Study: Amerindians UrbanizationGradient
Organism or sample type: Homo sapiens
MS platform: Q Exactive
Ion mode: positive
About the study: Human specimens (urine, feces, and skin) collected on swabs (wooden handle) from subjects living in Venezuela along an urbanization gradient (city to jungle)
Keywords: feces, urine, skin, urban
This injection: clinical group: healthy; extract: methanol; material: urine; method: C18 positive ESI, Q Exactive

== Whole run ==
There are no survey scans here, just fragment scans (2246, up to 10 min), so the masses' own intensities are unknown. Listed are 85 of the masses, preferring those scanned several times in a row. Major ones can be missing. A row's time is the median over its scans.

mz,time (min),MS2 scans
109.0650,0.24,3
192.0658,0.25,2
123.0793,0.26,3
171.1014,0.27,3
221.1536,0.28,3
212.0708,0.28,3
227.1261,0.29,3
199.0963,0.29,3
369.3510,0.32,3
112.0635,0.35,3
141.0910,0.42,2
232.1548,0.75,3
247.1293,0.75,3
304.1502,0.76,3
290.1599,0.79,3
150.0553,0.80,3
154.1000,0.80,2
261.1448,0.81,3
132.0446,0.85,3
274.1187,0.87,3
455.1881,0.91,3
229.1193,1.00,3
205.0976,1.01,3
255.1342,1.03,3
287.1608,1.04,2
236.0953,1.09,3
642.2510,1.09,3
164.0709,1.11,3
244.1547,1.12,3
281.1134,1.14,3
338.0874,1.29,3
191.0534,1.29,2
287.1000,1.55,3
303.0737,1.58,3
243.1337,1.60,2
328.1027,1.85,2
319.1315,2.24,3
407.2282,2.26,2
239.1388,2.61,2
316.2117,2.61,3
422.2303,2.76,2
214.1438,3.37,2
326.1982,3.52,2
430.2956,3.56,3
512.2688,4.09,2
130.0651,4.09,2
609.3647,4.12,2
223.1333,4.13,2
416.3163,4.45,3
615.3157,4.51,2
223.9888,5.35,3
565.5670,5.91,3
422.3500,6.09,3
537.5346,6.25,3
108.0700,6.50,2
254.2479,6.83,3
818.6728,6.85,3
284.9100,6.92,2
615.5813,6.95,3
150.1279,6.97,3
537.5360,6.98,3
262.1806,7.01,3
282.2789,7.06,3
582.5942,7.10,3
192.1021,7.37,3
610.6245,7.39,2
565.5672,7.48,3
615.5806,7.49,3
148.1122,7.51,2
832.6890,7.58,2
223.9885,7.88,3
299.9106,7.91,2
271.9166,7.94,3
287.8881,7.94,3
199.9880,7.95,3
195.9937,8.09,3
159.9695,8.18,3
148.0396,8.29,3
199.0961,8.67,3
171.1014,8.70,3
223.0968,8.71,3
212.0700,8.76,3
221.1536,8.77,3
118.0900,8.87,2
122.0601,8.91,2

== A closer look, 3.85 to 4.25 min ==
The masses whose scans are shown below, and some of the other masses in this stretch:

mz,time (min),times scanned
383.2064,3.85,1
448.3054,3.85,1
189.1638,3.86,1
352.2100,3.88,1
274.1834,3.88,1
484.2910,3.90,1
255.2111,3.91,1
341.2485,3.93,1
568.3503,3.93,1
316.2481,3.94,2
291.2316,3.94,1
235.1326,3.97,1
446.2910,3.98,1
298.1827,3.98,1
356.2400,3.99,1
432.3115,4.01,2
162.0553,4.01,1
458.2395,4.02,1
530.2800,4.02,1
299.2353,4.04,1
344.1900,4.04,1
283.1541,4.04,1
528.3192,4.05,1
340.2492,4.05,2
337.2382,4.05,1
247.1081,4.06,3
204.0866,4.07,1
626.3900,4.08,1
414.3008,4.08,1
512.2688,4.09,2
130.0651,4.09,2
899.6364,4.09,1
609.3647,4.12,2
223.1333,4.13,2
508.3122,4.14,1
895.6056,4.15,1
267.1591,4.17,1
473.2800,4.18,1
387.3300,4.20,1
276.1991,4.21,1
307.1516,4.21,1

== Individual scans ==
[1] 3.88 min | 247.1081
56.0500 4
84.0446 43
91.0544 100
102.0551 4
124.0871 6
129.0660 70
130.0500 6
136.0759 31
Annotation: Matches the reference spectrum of Antineoplaston A10. Formula C13H14N2O3, ion [M+H]+, structure O=C1CCC(NC(=O)Cc2ccccc2)C(=O)N1.
Peak assignments: 136.0759: C8H10NO+ (piece *NC(=O)Cc1ccccc1); 129.0660: C5H9N2O2+ (piece *NC1CCC(=O)NC1=O); 91.0544: C7H7+ benzyl/tropylium; 84.0446: C4H6NO+ loss of C9H9NO2; 56.0500: C3H6N+ loss of C10H9NO3

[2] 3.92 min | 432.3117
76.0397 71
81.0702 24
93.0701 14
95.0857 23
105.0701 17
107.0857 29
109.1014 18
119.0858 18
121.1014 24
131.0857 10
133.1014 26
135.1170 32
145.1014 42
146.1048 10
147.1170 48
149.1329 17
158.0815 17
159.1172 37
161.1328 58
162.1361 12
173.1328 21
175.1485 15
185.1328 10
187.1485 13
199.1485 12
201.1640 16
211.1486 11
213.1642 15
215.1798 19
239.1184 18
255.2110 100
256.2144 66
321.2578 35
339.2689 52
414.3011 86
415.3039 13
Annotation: Ion formula C26H42NO4+; adduct and structure open. Confidence 1.00. Likely class: Steroids and steroid derivatives.
Peak assignments: 414.3011: C26H40NO3+ loss of H2O; 339.2689: C24H35O+ loss of C2H7NO3; 321.2578: C24H33+; 255.2110: C19H27+ loss of C7H15NO4; 215.1798: C16H23+; 213.1642: C16H21+; 211.1486: C16H19+; 201.1640: C15H21+; 199.1485: C15H19+; 187.1485: C14H19+; 185.1328: C14H17+; 175.1485: C13H19+; 173.1328: C13H17+; 161.1328: C12H17+; 159.1172: C12H15+; 158.0815: C7H12NO3+; 149.1329: C11H17+; 147.1170: C11H15+; 145.1014: C11H13+; 135.1170: C10H15+; 133.1014: C10H13+; 131.0857: C10H11+; 121.1014: C9H13+; 119.0858: C9H11+; 109.1014: C8H13+; 107.0857: C8H11+; 105.0701: C8H9+; 95.0857: C7H11+; 93.0701: C7H9+; 81.0702: C6H9+; 76.0397: C2H6NO2+

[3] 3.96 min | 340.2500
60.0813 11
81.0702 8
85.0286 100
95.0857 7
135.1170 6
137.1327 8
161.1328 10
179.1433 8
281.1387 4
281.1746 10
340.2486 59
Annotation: Level 3: CAR 12:2 | C19H33NO4 | [M+H]+.
Peak assignments: 340.2486: precursor; 281.1746: C16H25O4+ loss of C3H9N; 179.1433: C12H19O+ loss of C7H15NO3; 161.1328: C12H17+ loss of C7H17NO4; 137.1327: C10H17+; 135.1170: C10H15+; 95.0857: C7H11+; 85.0286: C4H5O2+; 81.0702: C6H9+; 60.0813: C3H10N+

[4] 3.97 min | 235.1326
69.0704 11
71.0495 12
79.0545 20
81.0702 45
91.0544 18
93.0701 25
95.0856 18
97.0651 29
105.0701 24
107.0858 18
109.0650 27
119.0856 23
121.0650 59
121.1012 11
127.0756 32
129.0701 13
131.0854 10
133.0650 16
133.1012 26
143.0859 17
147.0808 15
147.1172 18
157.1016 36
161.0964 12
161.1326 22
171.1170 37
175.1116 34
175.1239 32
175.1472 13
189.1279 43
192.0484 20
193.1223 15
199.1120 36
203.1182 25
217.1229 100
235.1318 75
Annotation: Ion formula C14H19O3+; adduct and structure open. Possibly formed in the source. Confidence 1.00.
Peak assignments: 235.1318: precursor; 217.1229: C14H17O2+ loss of H2O; 199.1120: C14H15O+ loss of 2 H2O; 193.1223: C12H17O2+ loss of C2H2O; 189.1279: C13H17O+ loss of CH2O2; 175.1116: C12H15O+ loss of C2H4O2; 171.1170: C13H15+ loss of CH2O2 + H2O; 161.1326: C12H17+ loss of C2H2O3; 161.0964: C11H13O+ loss of C3H6O2; 157.1016: C12H13+ loss of C2H6O3; 147.1172: C11H15+ loss of C3H4O3; 147.0808: C10H11O+ loss of C4H8O2; 143.0859: C11H11+ loss of C3H8O3; 133.1012: C10H13+ loss of C4H6O3; 133.0650: C9H9O+ loss of C5H10O2; 131.0854: C10H11+ loss of C4H8O3; 129.0701: C10H9+ loss of C4H10O3; 127.0756: C7H11O2+ loss of C7H8O; 121.1012: C9H13+ loss of C5H6O3; 121.0650: C8H9O+ loss of C6H10O2; 119.0856: C9H11+ loss of C5H8O3; 109.0650: C7H9O+ loss of C7H10O2; 107.0858: C8H11+ loss of C6H8O3; 105.0701: C8H9+ loss of C6H10O3; 97.0651: C6H9O+ loss of C8H10O2; 95.0856: C7H11+ loss of C7H8O3; 93.0701: C7H9+ loss of C7H10O3; 91.0544: C7H7+ loss of C7H12O3; 81.0702: C6H9+ loss of C8H10O3; 79.0545: C6H7+ loss of C8H12O3; 71.0495: C4H7O+ loss of C10H12O2; 69.0704: C5H9+ loss of C9H10O3

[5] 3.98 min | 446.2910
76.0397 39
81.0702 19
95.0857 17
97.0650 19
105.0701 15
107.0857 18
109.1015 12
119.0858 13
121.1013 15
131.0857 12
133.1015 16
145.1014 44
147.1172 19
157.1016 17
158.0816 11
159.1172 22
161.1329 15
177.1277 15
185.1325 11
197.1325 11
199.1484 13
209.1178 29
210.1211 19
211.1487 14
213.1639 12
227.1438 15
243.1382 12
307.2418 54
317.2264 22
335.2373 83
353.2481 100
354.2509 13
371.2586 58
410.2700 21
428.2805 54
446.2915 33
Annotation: Level 3: related to the [M+H-H2O]+ ion of glycohyocholic acid, CC(CCC(=O)NCC(=O)O)C1CCC2C3C(O)C(O)C4CC(O)CCC4(C)C3CCC12C, with -H2 (-2.0157 Da). Ion formula C26H40NO5+. Treat the relationship as a lead only.
Peak assignments: 446.2915: precursor; 428.2805: C26H38NO4+ loss of H2O; 410.2700: C26H36NO3+ loss of 2 H2O; 371.2586: C24H35O3+ loss of C2H5NO2; 353.2481: C24H33O2+ loss of C2H7NO3; 335.2373: C24H31O+; 317.2264: C24H29+; 307.2418: C23H31+ loss of C3H9NO5; 227.1438: C16H19O+; 213.1639: C16H21+; 211.1487: C16H19+; 199.1484: C15H19+; 197.1325: C15H17+; 185.1325: C14H17+; 177.1277: C12H17O+; 161.1329: C12H17+; 159.1172: C12H15+; 158.0816: C7H12NO3+; 157.1016: C12H13+; 147.1172: C11H15+; 145.1014: C11H13+; 133.1015: C10H13+; 131.0857: C10H11+; 121.1013: C9H13+; 119.0858: C9H11+; 109.1015: C8H13+; 107.0857: C8H11+; 105.0701: C8H9+; 95.0857: C7H11+; 81.0702: C6H9+; 76.0397: C2H6NO2+

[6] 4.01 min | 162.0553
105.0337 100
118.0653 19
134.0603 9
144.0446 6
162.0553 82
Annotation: Ion formula C9H8NO2+; adduct and structure open. Confidence 0.99.
Peak assignments: 162.0553: precursor; 144.0446: C9H6NO+ loss of H2O; 134.0603: C8H8NO+ loss of CO; 118.0653: C8H8N+ loss of CO2; 105.0337: C7H5O+ loss of C2H3NO

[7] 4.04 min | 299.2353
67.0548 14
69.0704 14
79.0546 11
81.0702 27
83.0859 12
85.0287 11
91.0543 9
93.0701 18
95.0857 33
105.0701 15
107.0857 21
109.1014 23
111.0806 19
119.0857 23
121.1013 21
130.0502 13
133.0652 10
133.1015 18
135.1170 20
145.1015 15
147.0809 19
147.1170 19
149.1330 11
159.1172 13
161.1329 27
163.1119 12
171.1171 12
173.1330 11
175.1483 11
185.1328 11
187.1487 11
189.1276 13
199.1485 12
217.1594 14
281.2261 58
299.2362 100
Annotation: Ion formula C21H31O+; adduct and structure open. Confidence 1.00.
Peak assignments: 299.2362: precursor; 281.2261: C21H29+ loss of H2O; 217.1594: C15H21O+ loss of C6H10; 199.1485: C15H19+ loss of C6H12O; 189.1276: C13H17O+ loss of C8H14; 187.1487: C14H19+ loss of C7H12O; 185.1328: C14H17+ loss of C7H14O; 175.1483: C13H19+ loss of C8H12O; 173.1330: C13H17+ loss of C8H14O; 171.1171: C13H15+ loss of C8H16O; 163.1119: C11H15O+ loss of C10H16; 161.1329: C12H17+ loss of C9H14O; 159.1172: C12H15+ loss of C9H16O; 149.1330: C11H17+ loss of C10H14O; 147.1170: C11H15+ loss of C10H16O; 147.0809: C10H11O+ loss of C11H20; 145.1015: C11H13+ loss of C10H18O; 135.1170: C10H15+ loss of C11H16O; 133.1015: C10H13+ loss of C11H18O; 133.0652: C9H9O+ loss of C12H22; 121.1013: C9H13+ loss of C12H18O; 119.0857: C9H11+ loss of C12H20O; 111.0806: C7H11O+ loss of C14H20; 109.1014: C8H13+ loss of C13H18O; 107.0857: C8H11+ loss of C13H20O; 105.0701: C8H9+ loss of C13H22O; 95.0857: C7H11+; 93.0701: C7H9+; 91.0543: C7H7+; 83.0859: C6H11+; 81.0702: C6H9+; 79.0546: C6H7+; 69.0704: C5H9+; 67.0548: C5H7+

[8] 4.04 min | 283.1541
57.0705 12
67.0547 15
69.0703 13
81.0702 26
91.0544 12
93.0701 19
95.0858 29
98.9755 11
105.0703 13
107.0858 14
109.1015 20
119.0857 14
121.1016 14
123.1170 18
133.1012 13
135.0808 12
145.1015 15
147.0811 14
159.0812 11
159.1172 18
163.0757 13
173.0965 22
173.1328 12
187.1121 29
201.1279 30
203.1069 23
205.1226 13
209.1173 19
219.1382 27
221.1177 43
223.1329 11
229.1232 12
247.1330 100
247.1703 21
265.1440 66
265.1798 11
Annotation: C15H23O5+; most likely C15H22O5 as [M+H]+. No structure assigned. Confidence 0.91.
Chance of each structure for C15H22O5 [M+H]+: CCC1C(=O)OC2OC3(C)CCC4CCCC1C42OO3 (0.09); CC1CCC2C(C)C(=O)OC3OC4CC1C32OC4(C)O (0.08); 3,4-dimethyl-5-carboxypropyl-2-furanpentanoic acid, Cc1c(CCCCC(=O)O)oc(CCCC(=O)O)c1C (0.04); 3,4-dimethyl-5-carboxyethyl-2-furanhexanoic acid, Cc1c(CCCCCC(=O)O)oc(CCC(=O)O)c1C (0.03); artemisinin, CC1CCC2C(C)C(=O)OC3OC4(C)CCC1C32OO4 (0.03); not listed (0.73)
Peak assignments: 265.1440: C15H21O4+ loss of H2O; 247.1330: C15H19O3+ loss of 2 H2O; 229.1232: C15H17O2+ loss of 3 H2O; 223.1329: C13H19O3+ loss of C2H4O2; 221.1177: C13H17O3+ loss of C2H6O2; 219.1382: C14H19O2+ loss of CH2O2 + H2O; 209.1173: C12H17O3+ loss of C3H6O2; 205.1226: C13H17O2+ loss of C2H6O3; 203.1069: C13H15O2+; 201.1279: C14H17O+; 187.1121: C13H15O+; 173.1328: C13H17+ loss of C2H6O5; 173.0965: C12H13O+; 163.0757: C10H11O2+ loss of C5H12O3; 159.1172: C12H15+ loss of C3H8O5; 147.0811: C10H11O+ loss of C5H12O4; 145.1015: C11H13+ loss of C4H10O5; 135.0808: C9H11O+ loss of C6H12O4; 133.1012: C10H13+ loss of C5H10O5; 123.1170: C9H15+ loss of C6H8O5; 121.1016: C9H13+ loss of C6H10O5; 119.0857: C9H11+ loss of C6H12O5; 109.1015: C8H13+ loss of C7H10O5; 107.0858: C8H11+ loss of C7H12O5; 105.0703: C8H9+ loss of C7H14O5; 95.0858: C7H11+ loss of C8H12O5; 93.0701: C7H9+ loss of C8H14O5; 91.0544: C7H7+ loss of C8H16O5; 81.0702: C6H9+; 69.0703: C5H9+; 67.0547: C5H7+; 57.0705: C4H9+

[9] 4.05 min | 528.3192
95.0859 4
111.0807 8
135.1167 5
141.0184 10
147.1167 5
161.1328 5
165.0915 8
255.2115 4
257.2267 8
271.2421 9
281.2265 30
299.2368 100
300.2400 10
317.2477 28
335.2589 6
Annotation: C27H46NO9+; most likely C27H42O9 as [M+NH4]+. No structure assigned. Confidence 0.96.
Peak assignments: 335.2589: C21H35O3+ loss of C6H11NO6; 317.2477: C21H33O2+; 299.2368: C21H31O+; 281.2265: C21H29+; 271.2421: C20H31+; 257.2267: C19H29+; 255.2115: C19H27+; 165.0915: C10H13O2+; 161.1328: C12H17+; 147.1167: C11H15+; 141.0184: C6H5O4+; 135.1167: C10H15+; 111.0807: C7H11O+; 95.0859: C7H11+

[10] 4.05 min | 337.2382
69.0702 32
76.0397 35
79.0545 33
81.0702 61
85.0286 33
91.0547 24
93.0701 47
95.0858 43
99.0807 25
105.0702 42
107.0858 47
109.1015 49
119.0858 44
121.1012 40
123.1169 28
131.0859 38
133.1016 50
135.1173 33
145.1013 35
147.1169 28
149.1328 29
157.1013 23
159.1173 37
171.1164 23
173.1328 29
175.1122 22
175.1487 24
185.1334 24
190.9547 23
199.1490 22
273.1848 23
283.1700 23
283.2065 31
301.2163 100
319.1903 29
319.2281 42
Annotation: Ion formula C20H33O4+; adduct and structure open. Confidence 1.00.
Peak assignments: 319.2281: C20H31O3+ loss of H2O; 301.2163: C20H29O2+ loss of 2 H2O; 283.2065: C20H27O+ loss of 3 H2O; 273.1848: C18H25O2+; 185.1334: C14H17+; 175.1487: C13H19+ loss of C7H14O4; 175.1122: C12H15O+ loss of C8H18O3; 173.1328: C13H17+ loss of C7H16O4; 171.1164: C13H15+; 159.1173: C12H15+ loss of C8H18O4; 157.1013: C12H13+; 149.1328: C11H17+ loss of C9H16O4; 147.1169: C11H15+ loss of C9H18O4; 145.1013: C11H13+ loss of C9H20O4; 135.1173: C10H15+; 133.1016: C10H13+; 131.0859: C10H11+; 123.1169: C9H15+; 121.1012: C9H13+; 119.0858: C9H11+; 109.1015: C8H13+; 107.0858: C8H11+; 105.0702: C8H9+; 99.0807: C6H11O+; 95.0858: C7H11+; 93.0701: C7H9+; 91.0547: C7H7+; 85.0286: C4H5O2+; 81.0702: C6H9+; 79.0545: C6H7+; 69.0702: C5H9+

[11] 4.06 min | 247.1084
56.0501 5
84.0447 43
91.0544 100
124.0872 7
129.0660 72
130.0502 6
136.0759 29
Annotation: Putatively Antineoplaston A10 (C13H14N2O3, [M+H]+): c1ccccc1CC(=O)NC1CCC(=O)NC1=O.
Peak assignments: 136.0759: C8H10NO+ (piece *NC(=O)Cc1ccccc1); 129.0660: C5H9N2O2+ (piece *NC1CCC(=O)NC1=O); 91.0544: C7H7+ benzyl/tropylium; 84.0447: C4H6NO+ loss of C9H9NO2; 56.0501: C3H6N+ loss of C10H9NO3

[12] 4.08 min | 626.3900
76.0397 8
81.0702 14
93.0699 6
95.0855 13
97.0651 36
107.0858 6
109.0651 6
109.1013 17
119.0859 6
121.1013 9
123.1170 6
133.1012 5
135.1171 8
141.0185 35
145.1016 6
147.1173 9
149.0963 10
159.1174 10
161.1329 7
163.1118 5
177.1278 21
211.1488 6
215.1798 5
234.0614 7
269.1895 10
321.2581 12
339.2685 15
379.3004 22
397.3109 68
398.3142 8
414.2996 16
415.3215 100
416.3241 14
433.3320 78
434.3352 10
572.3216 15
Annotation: C33H56NO10+; most likely C33H52O10 as [M+NH4]+. No structure assigned. Confidence 0.92.
Peak assignments: 433.3320: C27H45O4+ loss of C6H11NO6; 415.3215: C27H43O3+; 414.2996: C26H40NO3+; 397.3109: C27H41O2+; 339.2685: C24H35O+; 321.2581: C24H33+; 269.1895: C19H25O+; 234.0614: C8H12NO7+; 215.1798: C16H23+; 211.1488: C16H19+; 177.1278: C12H17O+; 163.1118: C11H15O+; 161.1329: C12H17+; 159.1174: C12H15+; 149.0963: C10H13O+; 147.1173: C11H15+; 145.1016: C11H13+; 141.0185: C6H5O4+; 135.1171: C10H15+; 133.1012: C10H13+; 123.1170: C9H15+; 121.1013: C9H13+; 119.0859: C9H11+; 109.1013: C8H13+; 109.0651: C7H9O+; 107.0858: C8H11+; 97.0651: C6H9O+; 95.0855: C7H11+; 93.0699: C7H9+; 81.0702: C6H9+

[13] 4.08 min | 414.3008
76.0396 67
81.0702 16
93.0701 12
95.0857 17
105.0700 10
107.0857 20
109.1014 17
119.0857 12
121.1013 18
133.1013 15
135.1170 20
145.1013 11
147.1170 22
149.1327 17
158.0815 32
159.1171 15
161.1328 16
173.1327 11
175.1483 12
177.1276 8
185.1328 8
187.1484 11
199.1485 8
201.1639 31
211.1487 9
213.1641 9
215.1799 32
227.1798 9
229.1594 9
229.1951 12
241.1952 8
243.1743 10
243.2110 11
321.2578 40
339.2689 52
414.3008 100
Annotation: Ion formula C26H40NO3+; adduct and structure open. Possibly formed in the source. Confidence 1.00.
Peak assignments: 414.3008: precursor; 339.2689: C24H35O+ loss of C2H5NO2; 321.2578: C24H33+ loss of C2H7NO3; 243.2110: C18H27+ loss of C8H13NO3; 243.1743: C17H23O+ loss of C9H17NO2; 241.1952: C18H25+ loss of C8H15NO3; 229.1951: C17H25+ loss of C9H15NO3; 229.1594: C16H21O+ loss of C10H19NO2; 227.1798: C17H23+ loss of C9H17NO3; 215.1799: C16H23+ loss of C10H17NO3; 213.1641: C16H21+; 211.1487: C16H19+; 201.1639: C15H21+; 199.1485: C15H19+; 187.1484: C14H19+; 185.1328: C14H17+; 177.1276: C12H17O+; 175.1483: C13H19+; 173.1327: C13H17+; 161.1328: C12H17+; 159.1171: C12H15+; 158.0815: C7H12NO3+; 149.1327: C11H17+; 147.1170: C11H15+; 145.1013: C11H13+; 135.1170: C10H15+; 133.1013: C10H13+; 121.1013: C9H13+; 119.0857: C9H11+; 109.1014: C8H13+; 107.0857: C8H11+; 105.0700: C8H9+; 95.0857: C7H11+; 93.0701: C7H9+; 81.0702: C6H9+; 76.0396: C2H6NO2+

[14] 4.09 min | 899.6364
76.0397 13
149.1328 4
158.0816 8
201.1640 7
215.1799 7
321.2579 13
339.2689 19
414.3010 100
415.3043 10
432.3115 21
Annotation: Ion formula C52H87N2O10+; adduct and structure open. Confidence 1.00.
Peak assignments: 432.3115: C26H42NO4+; 414.3010: C26H40NO3+; 339.2689: C24H35O+; 321.2579: C24H33+; 215.1799: C16H23+; 201.1640: C15H21+; 158.0816: C7H12NO3+; 149.1328: C11H17+; 76.0397: C2H6NO2+

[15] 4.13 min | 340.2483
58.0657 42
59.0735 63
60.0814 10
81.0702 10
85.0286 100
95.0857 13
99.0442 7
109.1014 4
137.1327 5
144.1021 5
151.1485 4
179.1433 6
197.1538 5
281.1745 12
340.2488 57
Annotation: Fragments are those of a acylcarnitine. Mass fits CAR 12:2, C19H33NO4, as [M+H]+.
Peak assignments: 340.2488: precursor; 281.1745: C16H25O4+ loss of C3H9N; 197.1538: C12H21O2+ loss of C7H13NO2; 179.1433: C12H19O+ loss of C7H15NO3; 151.1485: C11H19+ loss of C8H15NO4; 144.1021: C7H14NO2+ loss of C12H20O2; 137.1327: C10H17+; 109.1014: C8H13+; 99.0442: C5H7O2+; 95.0857: C7H11+; 85.0286: C4H5O2+; 81.0702: C6H9+; 60.0814: C3H10N+; 58.0657: C3H8N+

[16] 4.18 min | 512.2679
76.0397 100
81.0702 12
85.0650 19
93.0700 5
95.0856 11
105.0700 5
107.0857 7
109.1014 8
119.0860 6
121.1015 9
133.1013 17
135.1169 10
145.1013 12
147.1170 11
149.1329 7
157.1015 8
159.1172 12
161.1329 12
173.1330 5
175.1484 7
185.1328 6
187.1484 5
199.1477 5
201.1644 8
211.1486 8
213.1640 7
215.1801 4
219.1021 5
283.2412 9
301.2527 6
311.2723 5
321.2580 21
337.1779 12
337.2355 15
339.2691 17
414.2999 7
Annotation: C26H42NO7S+; most likely C26H41NO7S as [M+H]+. No structure assigned. Confidence 0.71.
Chance of each structure: CC(CCC(=O)NCC(=O)O)C1CCC2C3CC=C4CC(OS(=O)(=O)O)CCC4(C)C3CCC12C as [M+H]+ (0.27); CC(CCC(=O)NCC(=O)O)C1CCC2C3C(O)CC4CC(OS(=O)(=O)O)CCC4(C)C3CCC12C as [M+H-H2O]+ (0.05); not listed (0.68)
Peak assignments: 414.2999: C26H40NO3+ loss of H2O4S; 339.2691: C24H35O+ loss of C2H7NO6S; 321.2580: C24H33+; 311.2723: C23H35+; 301.2527: C21H33O+; 283.2412: C21H31+; 219.1021: C13H15O3+; 215.1801: C16H23+; 213.1640: C16H21+; 211.1486: C16H19+; 201.1644: C15H21+; 199.1477: C15H19+; 187.1484: C14H19+; 185.1328: C14H17+; 175.1484: C13H19+; 173.1330: C13H17+; 161.1329: C12H17+; 159.1172: C12H15+; 157.1015: C12H13+; 149.1329: C11H17+; 147.1170: C11H15+; 145.1013: C11H13+; 135.1169: C10H15+; 133.1013: C10H13+; 121.1015: C9H13+; 119.0860: C9H11+; 109.1014: C8H13+; 107.0857: C8H11+; 105.0700: C8H9+; 95.0856: C7H11+; 93.0700: C7H9+; 85.0650: C5H9O+; 81.0702: C6H9+; 76.0397: C2H6NO2+

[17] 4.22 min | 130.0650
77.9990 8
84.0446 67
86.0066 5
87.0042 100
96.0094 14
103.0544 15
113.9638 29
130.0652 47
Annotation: Ion formula probably C9H8N+. Possibly formed in the source. Some main peaks are unassigned, so the spectrum may be mixed.

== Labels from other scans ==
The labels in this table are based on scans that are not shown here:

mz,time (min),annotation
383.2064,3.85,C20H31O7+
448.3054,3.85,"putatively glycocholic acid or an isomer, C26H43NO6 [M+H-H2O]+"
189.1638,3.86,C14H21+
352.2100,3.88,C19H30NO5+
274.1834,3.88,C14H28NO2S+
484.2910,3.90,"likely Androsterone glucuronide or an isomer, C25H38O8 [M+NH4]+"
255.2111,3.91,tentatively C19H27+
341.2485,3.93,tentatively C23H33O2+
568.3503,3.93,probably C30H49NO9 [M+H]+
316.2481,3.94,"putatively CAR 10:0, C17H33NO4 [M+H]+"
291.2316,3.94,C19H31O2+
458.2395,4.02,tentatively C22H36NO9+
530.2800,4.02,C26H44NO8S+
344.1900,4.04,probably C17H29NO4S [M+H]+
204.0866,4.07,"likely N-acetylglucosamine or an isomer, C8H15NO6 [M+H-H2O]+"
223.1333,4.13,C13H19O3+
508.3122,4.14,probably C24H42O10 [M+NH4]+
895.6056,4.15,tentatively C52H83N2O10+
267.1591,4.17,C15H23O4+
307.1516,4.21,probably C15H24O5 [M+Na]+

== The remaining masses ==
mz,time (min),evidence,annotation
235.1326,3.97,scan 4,C14H19O3+
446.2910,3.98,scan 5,C26H40NO5+
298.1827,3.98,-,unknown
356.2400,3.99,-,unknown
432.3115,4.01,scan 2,C26H42NO4+
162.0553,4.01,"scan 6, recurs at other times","C9H8NO2+ (perhaps background, or a peak's tail)"
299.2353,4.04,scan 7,C21H31O+
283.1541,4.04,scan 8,probably C15H22O5 [M+H]+
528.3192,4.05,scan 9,probably C27H42O9 [M+NH4]+
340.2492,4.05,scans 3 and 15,"CAR 12:2, C19H33NO4 [M+H]+"
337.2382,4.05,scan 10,C20H33O4+
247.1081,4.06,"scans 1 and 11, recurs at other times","putatively Antineoplaston A10, C13H14N2O3 [M+H]+ (perhaps background, or a peak's tail)"
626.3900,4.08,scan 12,probably C33H52O10 [M+NH4]+
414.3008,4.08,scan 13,C26H40NO3+
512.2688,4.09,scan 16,probably C26H41NO7S [M+H]+
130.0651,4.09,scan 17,tentatively C9H8N+ (the spectrum may be mixed)
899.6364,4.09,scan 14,C52H87N2O10+
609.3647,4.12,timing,probably [M+H]+ of the molecule that gives 626.3900 (C33H52O10)
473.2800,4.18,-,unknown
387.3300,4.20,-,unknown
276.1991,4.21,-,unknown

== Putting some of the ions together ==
- At 4.08 min, 2 masses probably come from one molecule, C33H52O10: 626.3900 [M+NH4]+ and 609.3647 [M+H]+.